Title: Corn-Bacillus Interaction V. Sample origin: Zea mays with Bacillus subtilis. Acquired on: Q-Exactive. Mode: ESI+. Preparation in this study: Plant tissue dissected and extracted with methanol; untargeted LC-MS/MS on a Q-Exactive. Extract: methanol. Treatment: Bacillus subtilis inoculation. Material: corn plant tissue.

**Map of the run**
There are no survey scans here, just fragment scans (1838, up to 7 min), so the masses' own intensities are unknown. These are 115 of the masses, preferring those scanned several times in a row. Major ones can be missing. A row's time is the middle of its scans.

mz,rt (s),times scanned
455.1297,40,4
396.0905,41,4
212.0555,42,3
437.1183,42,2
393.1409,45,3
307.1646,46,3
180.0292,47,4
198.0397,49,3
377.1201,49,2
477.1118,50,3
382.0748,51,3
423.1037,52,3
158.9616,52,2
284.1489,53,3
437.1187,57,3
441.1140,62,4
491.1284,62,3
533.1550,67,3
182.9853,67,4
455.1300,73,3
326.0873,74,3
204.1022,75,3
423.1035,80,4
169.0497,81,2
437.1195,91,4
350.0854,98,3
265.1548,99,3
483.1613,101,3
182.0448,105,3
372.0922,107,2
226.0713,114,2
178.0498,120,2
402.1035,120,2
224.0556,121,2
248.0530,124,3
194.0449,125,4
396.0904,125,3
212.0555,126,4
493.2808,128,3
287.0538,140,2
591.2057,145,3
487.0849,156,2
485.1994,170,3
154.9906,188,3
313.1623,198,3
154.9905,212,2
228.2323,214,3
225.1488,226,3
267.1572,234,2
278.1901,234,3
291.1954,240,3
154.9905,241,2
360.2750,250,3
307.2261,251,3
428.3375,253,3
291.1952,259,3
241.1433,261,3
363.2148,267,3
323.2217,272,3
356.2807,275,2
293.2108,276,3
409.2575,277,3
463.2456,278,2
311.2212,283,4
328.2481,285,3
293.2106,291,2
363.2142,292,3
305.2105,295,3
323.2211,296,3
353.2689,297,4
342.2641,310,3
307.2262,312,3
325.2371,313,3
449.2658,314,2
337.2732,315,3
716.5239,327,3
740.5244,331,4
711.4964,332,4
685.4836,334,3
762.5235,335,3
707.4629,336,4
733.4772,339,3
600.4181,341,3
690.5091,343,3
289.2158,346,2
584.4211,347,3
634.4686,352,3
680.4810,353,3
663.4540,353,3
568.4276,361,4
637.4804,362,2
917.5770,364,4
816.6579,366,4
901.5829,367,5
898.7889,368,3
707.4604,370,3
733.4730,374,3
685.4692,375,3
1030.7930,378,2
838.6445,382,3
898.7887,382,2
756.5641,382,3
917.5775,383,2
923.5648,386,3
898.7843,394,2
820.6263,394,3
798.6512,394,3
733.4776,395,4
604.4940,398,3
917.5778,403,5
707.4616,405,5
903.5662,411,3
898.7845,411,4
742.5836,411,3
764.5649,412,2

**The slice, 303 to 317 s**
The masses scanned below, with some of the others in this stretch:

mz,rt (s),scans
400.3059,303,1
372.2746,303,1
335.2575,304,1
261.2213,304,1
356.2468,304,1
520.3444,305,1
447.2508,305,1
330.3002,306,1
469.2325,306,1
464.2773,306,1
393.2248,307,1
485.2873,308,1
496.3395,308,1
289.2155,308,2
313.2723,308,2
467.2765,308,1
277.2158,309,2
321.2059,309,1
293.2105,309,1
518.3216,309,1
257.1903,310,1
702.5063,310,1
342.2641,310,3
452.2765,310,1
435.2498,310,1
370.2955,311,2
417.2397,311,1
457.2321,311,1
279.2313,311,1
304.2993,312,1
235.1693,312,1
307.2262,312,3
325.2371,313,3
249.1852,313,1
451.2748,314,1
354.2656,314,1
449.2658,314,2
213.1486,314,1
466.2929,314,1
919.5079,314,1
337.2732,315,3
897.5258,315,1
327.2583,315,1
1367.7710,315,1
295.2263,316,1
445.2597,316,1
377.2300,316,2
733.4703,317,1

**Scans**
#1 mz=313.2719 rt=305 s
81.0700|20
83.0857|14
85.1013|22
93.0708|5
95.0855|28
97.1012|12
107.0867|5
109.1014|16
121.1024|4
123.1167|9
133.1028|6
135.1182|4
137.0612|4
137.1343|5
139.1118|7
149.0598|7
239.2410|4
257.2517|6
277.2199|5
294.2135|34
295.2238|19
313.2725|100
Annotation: Ion formula probably C19H37O3+. Confidence 0.72.
Fragment ions:
m/z 313.2725 C19H37O3+ precursor
m/z 139.1118 C9H15O+
m/z 123.1167 C9H15+
m/z 109.1014 C8H13+
m/z 97.1012 C7H13+
m/z 95.0855 C7H11+
m/z 93.0708 C7H9+
m/z 85.1013 C6H13+
m/z 83.0857 C6H11+
m/z 81.0700 C6H9+

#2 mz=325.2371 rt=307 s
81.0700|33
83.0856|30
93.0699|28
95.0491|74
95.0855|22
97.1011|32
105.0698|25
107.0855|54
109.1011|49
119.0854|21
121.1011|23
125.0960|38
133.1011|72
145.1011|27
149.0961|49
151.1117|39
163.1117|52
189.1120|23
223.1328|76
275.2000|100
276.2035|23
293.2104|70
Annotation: A weak lead: FA 18:3;O2 methyl ester, C19H32O4, [M+H]+. Confidence 0.51.
Fragment ions:
m/z 293.2104 C18H29O3+
m/z 275.2000 C18H27O2+
m/z 223.1328 C13H19O3+
m/z 189.1120 C9H17O4+
m/z 163.1117 C11H15O+
m/z 151.1117 C10H15O+
m/z 149.0961 C10H13O+
m/z 145.1011 C11H13+
m/z 133.1011 C10H13+
m/z 125.0960 C8H13O+
m/z 121.1011 C9H13+
m/z 119.0854 C9H11+
m/z 109.1011 C8H13+
m/z 107.0855 C8H11+
m/z 105.0698 C8H9+
m/z 97.1011 C7H13+
m/z 95.0855 C7H11+
m/z 95.0491 C6H7O+
m/z 93.0699 C7H9+
m/z 83.0856 C6H11+
m/z 81.0700 C6H9+

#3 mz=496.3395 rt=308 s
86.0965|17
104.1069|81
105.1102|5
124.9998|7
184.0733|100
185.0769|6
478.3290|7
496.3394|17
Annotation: Lipid: LPC 16:0 (C24H50NO7P, [M+H]+). The spectrum gives chain length, not branching or attachment site.
Fragment ions:
m/z 496.3394 C24H51NO7P+ precursor
m/z 478.3290 C24H49NO6P+
m/z 184.0733 C5H15NO4P+
m/z 124.9998 C2H6O4P+
m/z 104.1069 C5H14NO+
m/z 86.0965 C5H12N+

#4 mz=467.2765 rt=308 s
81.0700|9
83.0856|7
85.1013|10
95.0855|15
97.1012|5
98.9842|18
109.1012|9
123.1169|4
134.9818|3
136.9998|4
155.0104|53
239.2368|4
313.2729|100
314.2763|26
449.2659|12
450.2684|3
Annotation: Ion formula probably C22H44O8P+. Confidence 0.86. Class: Glycerophospholipids.
Fragment ions:
m/z 449.2659 C22H42O7P+
m/z 313.2729 C19H37O3+
m/z 155.0104 C3H8O5P+
m/z 136.9998 C3H6O4P+
m/z 109.1012 C8H13+
m/z 98.9842 H4O4P+
m/z 97.1012 C7H13+
m/z 95.0855 C7H11+
m/z 85.1013 C6H13+
m/z 83.0856 C6H11+
m/z 81.0700 C6H9+

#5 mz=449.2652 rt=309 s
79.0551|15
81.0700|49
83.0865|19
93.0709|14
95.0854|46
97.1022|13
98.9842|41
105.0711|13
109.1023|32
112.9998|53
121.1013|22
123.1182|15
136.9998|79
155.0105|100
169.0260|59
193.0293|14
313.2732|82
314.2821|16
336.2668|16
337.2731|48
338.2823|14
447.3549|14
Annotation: Tentatively CCCCCC=CCC=CCCCCCCCC(=O)OCC(O)COP(=O)(O)OC or a related isomer (C22H41O7P, [M+H]+). This scan alone may not settle the call. Confidence 0.51.
Ranked candidates for C22H41O7P [M+H]+:
CCCCCC=CCC=CCCCCCCCC(=O)OCC(O)COP(=O)(O)OC (36%)
CCCCCC=CCC=CCCCCCCCC(=O)OC(CO)COP(=O)(O)OC (in silico) (4%)
none of these (60%)
Fragment ions:
m/z 337.2731 C21H37O3+
m/z 336.2668 C21H36O3+•
m/z 313.2732 C19H37O3+
m/z 169.0260 C4H10O5P+
m/z 155.0105 C3H8O5P+
m/z 136.9998 C3H6O4P+
m/z 121.1013 C9H13+
m/z 112.9998 CH6O4P+
m/z 98.9842 H4O4P+
m/z 97.1022 C7H13+
m/z 95.0854 C7H11+
m/z 93.0709 C7H9+
m/z 83.0865 C6H11+
m/z 81.0700 C6H9+
m/z 79.0551 C6H7+

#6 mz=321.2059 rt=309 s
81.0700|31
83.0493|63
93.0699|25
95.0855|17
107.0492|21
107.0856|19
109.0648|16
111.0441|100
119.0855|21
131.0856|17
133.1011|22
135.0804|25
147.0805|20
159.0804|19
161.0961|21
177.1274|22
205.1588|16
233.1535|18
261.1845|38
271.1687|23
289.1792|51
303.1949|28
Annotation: A weak lead: FA 18:5;O2 methyl ester, C19H28O4, [M+H]+. Confidence 0.56.
Fragment ions:
m/z 303.1949 C19H27O3+
m/z 289.1792 C18H25O3+
m/z 271.1687 C18H23O2+
m/z 261.1845 C17H25O2+
m/z 233.1535 C15H21O2+
m/z 205.1588 C14H21O+
m/z 177.1274 C12H17O+
m/z 161.0961 C11H13O+
m/z 159.0804 C11H11O+
m/z 147.0805 C10H11O+
m/z 135.0804 C9H11O+
m/z 133.1011 C10H13+
m/z 131.0856 C10H11+
m/z 119.0855 C9H11+
m/z 111.0441 C6H7O2+
m/z 109.0648 C7H9O+
m/z 107.0856 C8H11+
m/z 107.0492 C7H7O+
m/z 95.0855 C7H11+
m/z 93.0699 C7H9+
m/z 83.0493 C5H7O+
m/z 81.0700 C6H9+

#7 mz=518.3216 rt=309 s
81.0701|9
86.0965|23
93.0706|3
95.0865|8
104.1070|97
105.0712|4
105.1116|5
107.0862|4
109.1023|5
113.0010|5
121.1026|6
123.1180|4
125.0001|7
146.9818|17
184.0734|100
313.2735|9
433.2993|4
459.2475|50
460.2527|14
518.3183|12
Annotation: Elutes with scan 3, and together they fit one molecule, C24H50NO7P, as [M+H]+ there and [M+Na]+ here. The ion is then C24H50NNaO7P+.
Fragment ions:
m/z 518.3183 C24H50NNaO7P+ precursor
m/z 459.2475 C21H41NaO7P+
m/z 313.2735 C19H37O3+
m/z 146.9818 C2H5NaO4P+
m/z 104.1070 C5H14NO+
m/z 95.0865 C7H11+
m/z 86.0965 C5H12N+
m/z 81.0701 C6H9+

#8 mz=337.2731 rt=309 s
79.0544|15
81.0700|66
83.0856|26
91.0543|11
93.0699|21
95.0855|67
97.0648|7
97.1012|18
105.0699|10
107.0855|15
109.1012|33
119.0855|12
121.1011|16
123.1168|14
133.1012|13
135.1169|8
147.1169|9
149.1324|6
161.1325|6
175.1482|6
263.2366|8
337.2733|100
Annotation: A weak lead: MG 18:2, C21H38O4, [M+H-H2O]+. Confidence 0.58.
Fragment ions:
m/z 337.2733 C21H37O3+ precursor
m/z 263.2366 C18H31O+
m/z 175.1482 C13H19+
m/z 161.1325 C12H17+
m/z 149.1324 C11H17+
m/z 147.1169 C11H15+
m/z 135.1169 C10H15+
m/z 133.1012 C10H13+
m/z 123.1168 C9H15+
m/z 121.1011 C9H13+
m/z 119.0855 C9H11+
m/z 109.1012 C8H13+
m/z 107.0855 C8H11+
m/z 105.0699 C8H9+
m/z 97.1012 C7H13+
m/z 97.0648 C6H9O+
m/z 95.0855 C7H11+
m/z 93.0699 C7H9+
m/z 91.0543 C7H7+
m/z 83.0856 C6H11+
m/z 81.0700 C6H9+
m/z 79.0544 C6H7+

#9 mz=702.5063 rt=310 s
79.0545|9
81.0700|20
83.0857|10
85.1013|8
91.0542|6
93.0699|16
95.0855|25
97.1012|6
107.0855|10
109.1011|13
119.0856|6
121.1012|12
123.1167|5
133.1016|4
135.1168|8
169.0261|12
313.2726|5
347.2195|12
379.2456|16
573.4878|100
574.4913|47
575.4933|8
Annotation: Ion formula probably C38H73NO8P+. Confidence 0.68.
Ranked candidates for C38H69O8P [M+NH4]+:
CCC=CCC=CCC=CCCCCCCCC(=O)OC(COC(=O)CCCCCCCCCCCCCCC)COP(=O)(O)OC (13%)
none of these (87%)
Fragment ions:
m/z 573.4878 C37H65O4+
m/z 313.2726 C19H37O3+
m/z 169.0261 C4H10O5P+
m/z 135.1168 C10H15+
m/z 133.1016 C10H13+
m/z 123.1167 C9H15+
m/z 121.1012 C9H13+
m/z 119.0856 C9H11+
m/z 109.1011 C8H13+
m/z 107.0855 C8H11+
m/z 97.1012 C7H13+
m/z 95.0855 C7H11+
m/z 93.0699 C7H9+
m/z 91.0542 C7H7+
m/z 85.1013 C6H13+
m/z 83.0857 C6H11+
m/z 81.0700 C6H9+
m/z 79.0545 C6H7+

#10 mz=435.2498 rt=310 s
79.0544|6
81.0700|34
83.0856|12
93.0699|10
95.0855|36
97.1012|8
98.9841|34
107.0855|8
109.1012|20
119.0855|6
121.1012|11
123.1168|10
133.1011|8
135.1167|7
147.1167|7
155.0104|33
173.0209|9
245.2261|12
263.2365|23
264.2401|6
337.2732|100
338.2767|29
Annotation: A weak lead: LPA 18:2, C21H39O7P, [M+H]+. Confidence 0.57.
Fragment ions:
m/z 337.2732 C21H37O3+
m/z 263.2365 C18H31O+
m/z 245.2261 C18H29+
m/z 173.0209 C3H10O6P+
m/z 155.0104 C3H8O5P+
m/z 147.1167 C11H15+
m/z 135.1167 C10H15+
m/z 133.1011 C10H13+
m/z 123.1168 C9H15+
m/z 121.1012 C9H13+
m/z 119.0855 C9H11+
m/z 109.1012 C8H13+
m/z 107.0855 C8H11+
m/z 98.9841 H4O4P+
m/z 97.1012 C7H13+
m/z 95.0855 C7H11+
m/z 93.0699 C7H9+
m/z 83.0856 C6H11+
m/z 81.0700 C6H9+
m/z 79.0544 C6H7+

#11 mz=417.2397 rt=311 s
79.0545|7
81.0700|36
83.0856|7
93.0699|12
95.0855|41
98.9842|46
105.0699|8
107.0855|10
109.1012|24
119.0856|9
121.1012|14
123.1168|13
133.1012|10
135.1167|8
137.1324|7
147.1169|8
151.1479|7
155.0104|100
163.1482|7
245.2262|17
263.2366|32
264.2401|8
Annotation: Appears at about the same time as scan 10, and together they fit one molecule, C21H39O7P, as [M+H]+ there and [M+H-H2O]+ here. The ion is then C21H38O6P+.
Ranked candidates for C21H37O6P [M+H]+:
CPA(18:2(9Z,12Z)/0:0), CCCCCC=CCC=CCCCCCCCC(=O)OCC1COP(=O)(O)O1 (43%)
none of these (57%)
Fragment ions:
m/z 263.2366 C18H31O+
m/z 245.2262 C18H29+
m/z 163.1482 C12H19+
m/z 155.0104 C3H8O5P+
m/z 151.1479 C11H19+
m/z 147.1169 C11H15+
m/z 137.1324 C10H17+
m/z 135.1167 C10H15+
m/z 133.1012 C10H13+
m/z 123.1168 C9H15+
m/z 121.1012 C9H13+
m/z 119.0856 C9H11+
m/z 109.1012 C8H13+
m/z 107.0855 C8H11+
m/z 105.0699 C8H9+
m/z 98.9842 H4O4P+
m/z 95.0855 C7H11+
m/z 93.0699 C7H9+
m/z 83.0856 C6H11+
m/z 81.0700 C6H9+
m/z 79.0545 C6H7+

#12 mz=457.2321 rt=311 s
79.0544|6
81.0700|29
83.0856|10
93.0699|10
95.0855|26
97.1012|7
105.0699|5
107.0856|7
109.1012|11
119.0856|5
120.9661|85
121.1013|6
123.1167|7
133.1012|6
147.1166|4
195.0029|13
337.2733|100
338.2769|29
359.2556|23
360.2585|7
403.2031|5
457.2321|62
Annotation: Elutes with scan 10, and together they fit one molecule, C21H39O7P, as [M+H]+ there and [M+Na]+ here. That would make the ion C21H39NaO7P+.
Fragment ions:
m/z 457.2321 C21H39NaO7P+ precursor
m/z 359.2556 C21H36NaO3+
m/z 337.2733 C19H38NaO3+
m/z 195.0029 C3H9NaO6P+
m/z 147.1166 C11H15+
m/z 133.1012 C10H13+
m/z 123.1167 C9H15+
m/z 121.1013 C9H13+
m/z 119.0856 C9H11+
m/z 109.1012 C8H13+
m/z 107.0856 C8H11+
m/z 105.0699 C8H9+
m/z 97.1012 C7H13+
m/z 95.0855 C7H11+
m/z 93.0699 C7H9+
m/z 83.0856 C6H11+
m/z 81.0700 C6H9+
m/z 79.0544 C6H7+

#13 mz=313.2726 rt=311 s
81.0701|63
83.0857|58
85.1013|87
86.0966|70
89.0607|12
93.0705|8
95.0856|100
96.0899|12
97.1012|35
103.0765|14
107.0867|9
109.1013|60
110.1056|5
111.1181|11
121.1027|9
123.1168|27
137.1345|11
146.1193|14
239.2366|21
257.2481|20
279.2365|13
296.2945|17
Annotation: Low-mass fragments fit 123.1168 C9H15+, 109.1013 C8H13+, 97.1012 C7H13+, 95.0856 C7H11+, 93.0705 C7H9+, 89.0607 C4H9O2+, 86.0966 C5H12N+, 85.1013 C6H13+, 83.0857 C6H11+, 81.0701 C6H9+. Possible markers: 86.0966 (leucine or isoleucine immonium). Formula: undetermined. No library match.

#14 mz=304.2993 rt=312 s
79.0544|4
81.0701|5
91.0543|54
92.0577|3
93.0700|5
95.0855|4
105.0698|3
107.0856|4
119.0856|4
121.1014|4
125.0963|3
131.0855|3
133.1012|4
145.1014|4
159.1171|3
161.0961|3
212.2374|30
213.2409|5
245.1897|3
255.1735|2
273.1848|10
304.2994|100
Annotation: Likely Benzododecinium, CCCCCCCCCCCC[N+](C)(C)Cc1ccccc1 or a close isomer (C21H38N, [M]+). Confidence 0.79.
Fragment ions:
m/z 304.2994 C21H38N+ precursor
m/z 212.2374 C14H30N+
m/z 159.1171 C12H15+
m/z 145.1014 C11H13+
m/z 133.1012 C10H13+
m/z 131.0855 C10H11+
m/z 121.1014 C9H13+
m/z 119.0856 C9H11+
m/z 107.0856 C8H11+
m/z 105.0698 C8H9+
m/z 95.0855 C7H11+
m/z 93.0700 C7H9+
m/z 91.0543 C7H7+
m/z 81.0701 C6H9+
m/z 79.0544 C6H7+

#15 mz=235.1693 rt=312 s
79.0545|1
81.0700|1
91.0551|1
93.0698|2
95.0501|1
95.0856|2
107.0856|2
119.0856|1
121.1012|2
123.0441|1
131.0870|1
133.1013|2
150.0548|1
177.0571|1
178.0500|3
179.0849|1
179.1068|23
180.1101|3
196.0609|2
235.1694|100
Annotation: Likely formula C15H22O2 ([M+H]+, ion C15H23O2+). Confidence 0.81.
Fragment ions:
m/z 235.1694 C15H23O2+ precursor
m/z 179.1068 C11H15O2+
m/z 133.1013 C10H13+
m/z 123.0441 C7H7O2+
m/z 121.1012 C9H13+
m/z 119.0856 C9H11+
m/z 107.0856 C8H11+
m/z 95.0856 C7H11+
m/z 93.0698 C7H9+
m/z 91.0551 C7H7+
m/z 81.0700 C6H9+
m/z 79.0545 C6H7+

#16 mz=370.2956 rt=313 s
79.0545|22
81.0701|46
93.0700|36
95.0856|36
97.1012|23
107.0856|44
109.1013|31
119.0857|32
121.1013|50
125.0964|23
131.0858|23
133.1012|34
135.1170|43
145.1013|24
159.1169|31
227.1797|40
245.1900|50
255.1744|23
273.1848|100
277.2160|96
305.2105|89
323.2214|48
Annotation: The ion is C21H40NO4+. Confidence 0.95.
Fragment ions:
m/z 277.2160 C18H29O2+
m/z 159.1169 C12H15+
m/z 145.1013 C11H13+
m/z 135.1170 C10H15+
m/z 133.1012 C10H13+
m/z 131.0858 C10H11+
m/z 125.0964 C8H13O+
m/z 121.1013 C9H13+
m/z 119.0857 C9H11+
m/z 109.1013 C8H13+
m/z 107.0856 C8H11+
m/z 97.1012 C7H13+
m/z 95.0856 C7H11+
m/z 93.0700 C7H9+
m/z 81.0701 C6H9+
m/z 79.0545 C6H7+

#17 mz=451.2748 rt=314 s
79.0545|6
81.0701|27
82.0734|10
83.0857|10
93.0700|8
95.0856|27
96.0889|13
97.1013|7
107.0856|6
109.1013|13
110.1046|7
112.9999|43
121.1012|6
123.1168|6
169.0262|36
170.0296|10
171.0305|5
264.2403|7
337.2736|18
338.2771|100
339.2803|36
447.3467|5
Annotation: Low-mass fragments fit 123.1168 C9H15+, 121.1012 C9H13+, 109.1013 C8H13+, 107.0856 C8H11+, 97.1013 C7H13+, 95.0856 C7H11+, 93.0700 C7H9+, 83.0857 C6H11+, 81.0701 C6H9+, 79.0545 C6H7+. Formula: undetermined. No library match.

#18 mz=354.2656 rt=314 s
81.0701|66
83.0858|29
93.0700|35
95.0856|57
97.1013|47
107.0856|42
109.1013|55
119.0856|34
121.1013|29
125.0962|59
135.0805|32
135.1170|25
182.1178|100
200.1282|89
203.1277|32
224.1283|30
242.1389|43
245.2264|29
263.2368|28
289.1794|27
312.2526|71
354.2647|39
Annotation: Ion formula probably C20H36NO4+. Confidence 0.79.
Fragment ions:
m/z 354.2647 C20H36NO4+ precursor
m/z 312.2526 C18H34NO3+
m/z 263.2368 C18H31O+
m/z 245.2264 C18H29+
m/z 242.1389 C12H20NO4+
m/z 224.1283 C12H18NO3+
m/z 203.1277 C10H19O4+
m/z 200.1282 C10H18NO3+
m/z 182.1178 C10H16NO2+
m/z 135.1170 C10H15+
m/z 135.0805 C9H11O+
m/z 125.0962 C8H13O+
m/z 121.1013 C9H13+
m/z 119.0856 C9H11+
m/z 109.1013 C8H13+
m/z 107.0856 C8H11+
m/z 97.1013 C7H13+
m/z 95.0856 C7H11+
m/z 93.0700 C7H9+
m/z 83.0858 C6H11+
m/z 81.0701 C6H9+

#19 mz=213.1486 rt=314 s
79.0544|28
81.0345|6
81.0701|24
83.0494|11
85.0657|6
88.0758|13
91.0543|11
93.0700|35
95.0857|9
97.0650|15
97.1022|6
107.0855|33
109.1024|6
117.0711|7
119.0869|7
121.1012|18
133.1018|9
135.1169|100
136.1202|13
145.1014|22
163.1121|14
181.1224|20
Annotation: Likely formula C12H20O3 ([M+H]+, ion C12H21O3+). Confidence 0.82.
Fragment ions:
m/z 181.1224 C11H17O2+
m/z 163.1121 C11H15O+
m/z 145.1014 C11H13+
m/z 135.1169 C10H15+
m/z 133.1018 C10H13+
m/z 121.1012 C9H13+
m/z 107.0855 C8H11+
m/z 97.1022 C7H13+
m/z 97.0650 C6H9O+
m/z 95.0857 C7H11+
m/z 93.0700 C7H9+
m/z 91.0543 C7H7+
m/z 85.0657 C5H9O+
m/z 83.0494 C5H7O+
m/z 81.0701 C6H9+
m/z 81.0345 C5H5O+
m/z 79.0544 C6H7+

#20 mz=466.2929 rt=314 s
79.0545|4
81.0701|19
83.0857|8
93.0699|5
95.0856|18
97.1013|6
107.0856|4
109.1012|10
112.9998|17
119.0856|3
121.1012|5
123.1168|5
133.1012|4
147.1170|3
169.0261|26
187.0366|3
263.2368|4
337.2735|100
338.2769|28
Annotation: Elutes with scan 5, and together they fit one molecule, C22H41O7P, as [M+H]+ there and [M+NH4]+ here. Tentatively CCCCCC=CCC=CCCCCCCCC(=O)OCC(O)COP(=O)(O)OC or a related isomer (C22H41O7P, [M+NH4]+). Confidence 0.52.
Fragment ions:
m/z 337.2735 C21H37O3+
m/z 263.2368 C18H31O+
m/z 169.0261 C4H10O5P+
m/z 133.1012 C10H13+
m/z 123.1168 C9H15+
m/z 121.1012 C9H13+
m/z 112.9998 CH6O4P+
m/z 109.1012 C8H13+
m/z 107.0856 C8H11+
m/z 97.1013 C7H13+
m/z 95.0856 C7H11+
m/z 93.0699 C7H9+
m/z 83.0857 C6H11+
m/z 81.0701 C6H9+

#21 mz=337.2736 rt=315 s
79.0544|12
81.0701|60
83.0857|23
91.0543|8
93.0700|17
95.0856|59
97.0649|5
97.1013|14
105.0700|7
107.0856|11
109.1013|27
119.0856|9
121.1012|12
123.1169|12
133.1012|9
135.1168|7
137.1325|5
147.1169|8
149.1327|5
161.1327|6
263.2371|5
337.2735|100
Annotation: A weak lead: MG 18:2, C21H38O4, [M+H-H2O]+. Confidence 0.58.
Fragment ions:
m/z 337.2735 C21H37O3+ precursor
m/z 263.2371 C18H31O+
m/z 161.1327 C12H17+
m/z 149.1327 C11H17+
m/z 147.1169 C11H15+
m/z 137.1325 C10H17+
m/z 135.1168 C10H15+
m/z 133.1012 C10H13+
m/z 123.1169 C9H15+
m/z 121.1012 C9H13+
m/z 119.0856 C9H11+
m/z 109.1013 C8H13+
m/z 107.0856 C8H11+
m/z 105.0700 C8H9+
m/z 97.1013 C7H13+
m/z 97.0649 C6H9O+
m/z 95.0856 C7H11+
m/z 93.0700 C7H9+
m/z 91.0543 C7H7+
m/z 83.0857 C6H11+
m/z 81.0701 C6H9+
m/z 79.0544 C6H7+

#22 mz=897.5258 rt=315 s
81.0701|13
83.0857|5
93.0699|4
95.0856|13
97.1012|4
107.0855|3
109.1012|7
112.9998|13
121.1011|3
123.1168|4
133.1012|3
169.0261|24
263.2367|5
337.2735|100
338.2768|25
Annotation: Elutes with scan 5, and the two masses fit one molecule, C22H41O7P, as [M+H]+ there and [2M+H]+ here. That would make the ion C44H83O14P2+.
Fragment ions:
m/z 337.2735 C21H37O3+
m/z 263.2367 C18H31O+
m/z 169.0261 C4H10O5P+
m/z 112.9998 CH6O4P+
m/z 109.1012 C8H13+
m/z 95.0856 C7H11+
m/z 83.0857 C6H11+
m/z 81.0701 C6H9+

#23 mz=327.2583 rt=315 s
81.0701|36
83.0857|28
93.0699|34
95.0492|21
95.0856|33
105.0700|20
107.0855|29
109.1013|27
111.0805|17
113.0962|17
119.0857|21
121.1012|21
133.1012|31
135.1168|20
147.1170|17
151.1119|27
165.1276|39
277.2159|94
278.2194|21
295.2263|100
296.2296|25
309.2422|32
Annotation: Low-mass fragments fit 121.1012 C9H13+, 119.0857 C9H11+, 109.1013 C8H13+, 107.0855 C8H11+, 105.0700 C8H9+, 95.0856 C7H11+, 93.0699 C7H9+, 83.0857 C6H11+, 81.0701 C6H9+. Formula: undetermined. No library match.

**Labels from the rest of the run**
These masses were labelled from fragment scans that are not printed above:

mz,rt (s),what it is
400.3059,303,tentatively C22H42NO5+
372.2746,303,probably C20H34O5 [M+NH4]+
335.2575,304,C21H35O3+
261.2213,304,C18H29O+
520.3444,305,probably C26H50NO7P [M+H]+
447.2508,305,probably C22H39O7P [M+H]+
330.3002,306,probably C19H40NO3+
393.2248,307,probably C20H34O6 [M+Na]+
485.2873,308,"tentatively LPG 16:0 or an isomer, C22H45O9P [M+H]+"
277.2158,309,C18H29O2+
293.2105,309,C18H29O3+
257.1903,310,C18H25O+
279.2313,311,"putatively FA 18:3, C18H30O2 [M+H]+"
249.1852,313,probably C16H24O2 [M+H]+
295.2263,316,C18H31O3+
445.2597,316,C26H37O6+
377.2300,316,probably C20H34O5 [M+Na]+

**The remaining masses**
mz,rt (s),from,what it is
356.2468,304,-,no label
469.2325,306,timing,probably [M+Na]+ of the molecule that gives 447.2508 (C22H39O7P)
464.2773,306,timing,probably [M+NH4]+ of the molecule that gives 447.2508 (C22H39O7P)
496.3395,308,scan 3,"LPC 16:0, C24H50NO7P [M+H]+"
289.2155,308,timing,probably [M+H-2H2O]+ of the molecule that gives 325.2371 (tentatively FA 18:3;O2 methyl ester)
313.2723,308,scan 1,tentatively C19H37O3+
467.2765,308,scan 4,tentatively C22H44O8P+
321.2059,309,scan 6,"tentatively FA 18:5;O2 methyl ester, C19H28O4 [M+H]+"
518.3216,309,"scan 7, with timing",probably [M+Na]+ of the molecule that gives 496.3395 (LPC 16:0)
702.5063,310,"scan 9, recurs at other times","tentatively C38H73NO8P+ (perhaps background, or a peak's tail)"
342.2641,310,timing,probably [M+NH4]+ of the molecule that gives 325.2371 (tentatively FA 18:3;O2 methyl ester)
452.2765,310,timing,probably [M+NH4]+ of the molecule that gives 435.2498 (tentatively LPA 18:2)
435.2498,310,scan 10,"tentatively LPA 18:2, C21H39O7P [M+H]+"
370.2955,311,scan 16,C21H40NO4+
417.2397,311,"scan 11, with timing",probably [M+H-H2O]+ of the molecule that gives 435.2498 (tentatively LPA 18:2)
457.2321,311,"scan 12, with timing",probably [M+Na]+ of the molecule that gives 435.2498 (tentatively LPA 18:2)
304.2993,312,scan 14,"likely Benzododecinium or an isomer, C21H38N [M]+, usually a lab contaminant"
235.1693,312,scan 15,probably C15H22O2 [M+H]+
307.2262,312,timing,probably [M+H-H2O]+ of the molecule that gives 325.2371 (tentatively FA 18:3;O2 methyl ester)
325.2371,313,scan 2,"tentatively FA 18:3;O2 methyl ester, C19H32O4 [M+H]+"
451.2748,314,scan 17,no label
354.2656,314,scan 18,tentatively C20H36NO4+
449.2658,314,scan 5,"tentatively CCCCCC=CCC=CCCCCCCCC(=O)OCC(O)COP(=O)(O)OC or an isomer, C22H41O7P [M+H]+"
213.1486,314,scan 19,probably C12H20O3 [M+H]+
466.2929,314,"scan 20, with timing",probably [M+NH4]+ of the molecule that gives 449.2658 (tentatively CCCCCC=CCC=CCCCCCCCC(=O)OCC(O)COP(=O)(O)OC or an isomer)
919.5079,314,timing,probably [2M+Na]+ of the molecule that gives 449.2658 (tentatively CCCCCC=CCC=CCCCCCCCC(=O)OCC(O)COP(=O)(O)OC or an isomer)
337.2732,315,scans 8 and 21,"tentatively MG 18:2, C21H38O4 [M+H-H2O]+"
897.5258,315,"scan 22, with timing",probably [2M+H]+ of the molecule that gives 449.2658 (tentatively CCCCCC=CCC=CCCCCCCCC(=O)OCC(O)COP(=O)(O)OC or an isomer)
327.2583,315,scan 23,no label
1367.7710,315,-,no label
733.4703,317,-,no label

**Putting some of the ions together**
- At 305 s, 3 masses probably come from one molecule, C22H39O7P: 447.2508 [M+H]+, 469.2325 [M+Na]+ and 464.2773 [M+NH4]+.
- At 308 s, 2 masses probably come from one molecule, LPC 16:0 (C24H50NO7P): 496.3395 [M+H]+ and 518.3216 [M+Na]+.
- At 310 s, 4 masses probably come from one molecule, tentatively LPA 18:2 (C21H39O7P): 435.2498 [M+H]+, 457.2321 [M+Na]+, 452.2765 [M+NH4]+ and 417.2397 [M+H-H2O]+.
- At 313 s, 4 masses probably come from one molecule, tentatively FA 18:3;O2 methyl ester (C19H32O4): 325.2371 [M+H]+, 342.2641 [M+NH4]+, 307.2262 [M+H-H2O]+ and 289.2155 [M+H-2H2O]+.
- At 314 s, 4 masses probably come from one molecule, tentatively CCCCCC=CCC=CCCCCCCCC(=O)OCC(O)COP(=O)(O)OC or an isomer (C22H41O7P): 449.2658 [M+H]+, 466.2929 [M+NH4]+, 897.5258 [2M+H]+ and 919.5079 [2M+Na]+.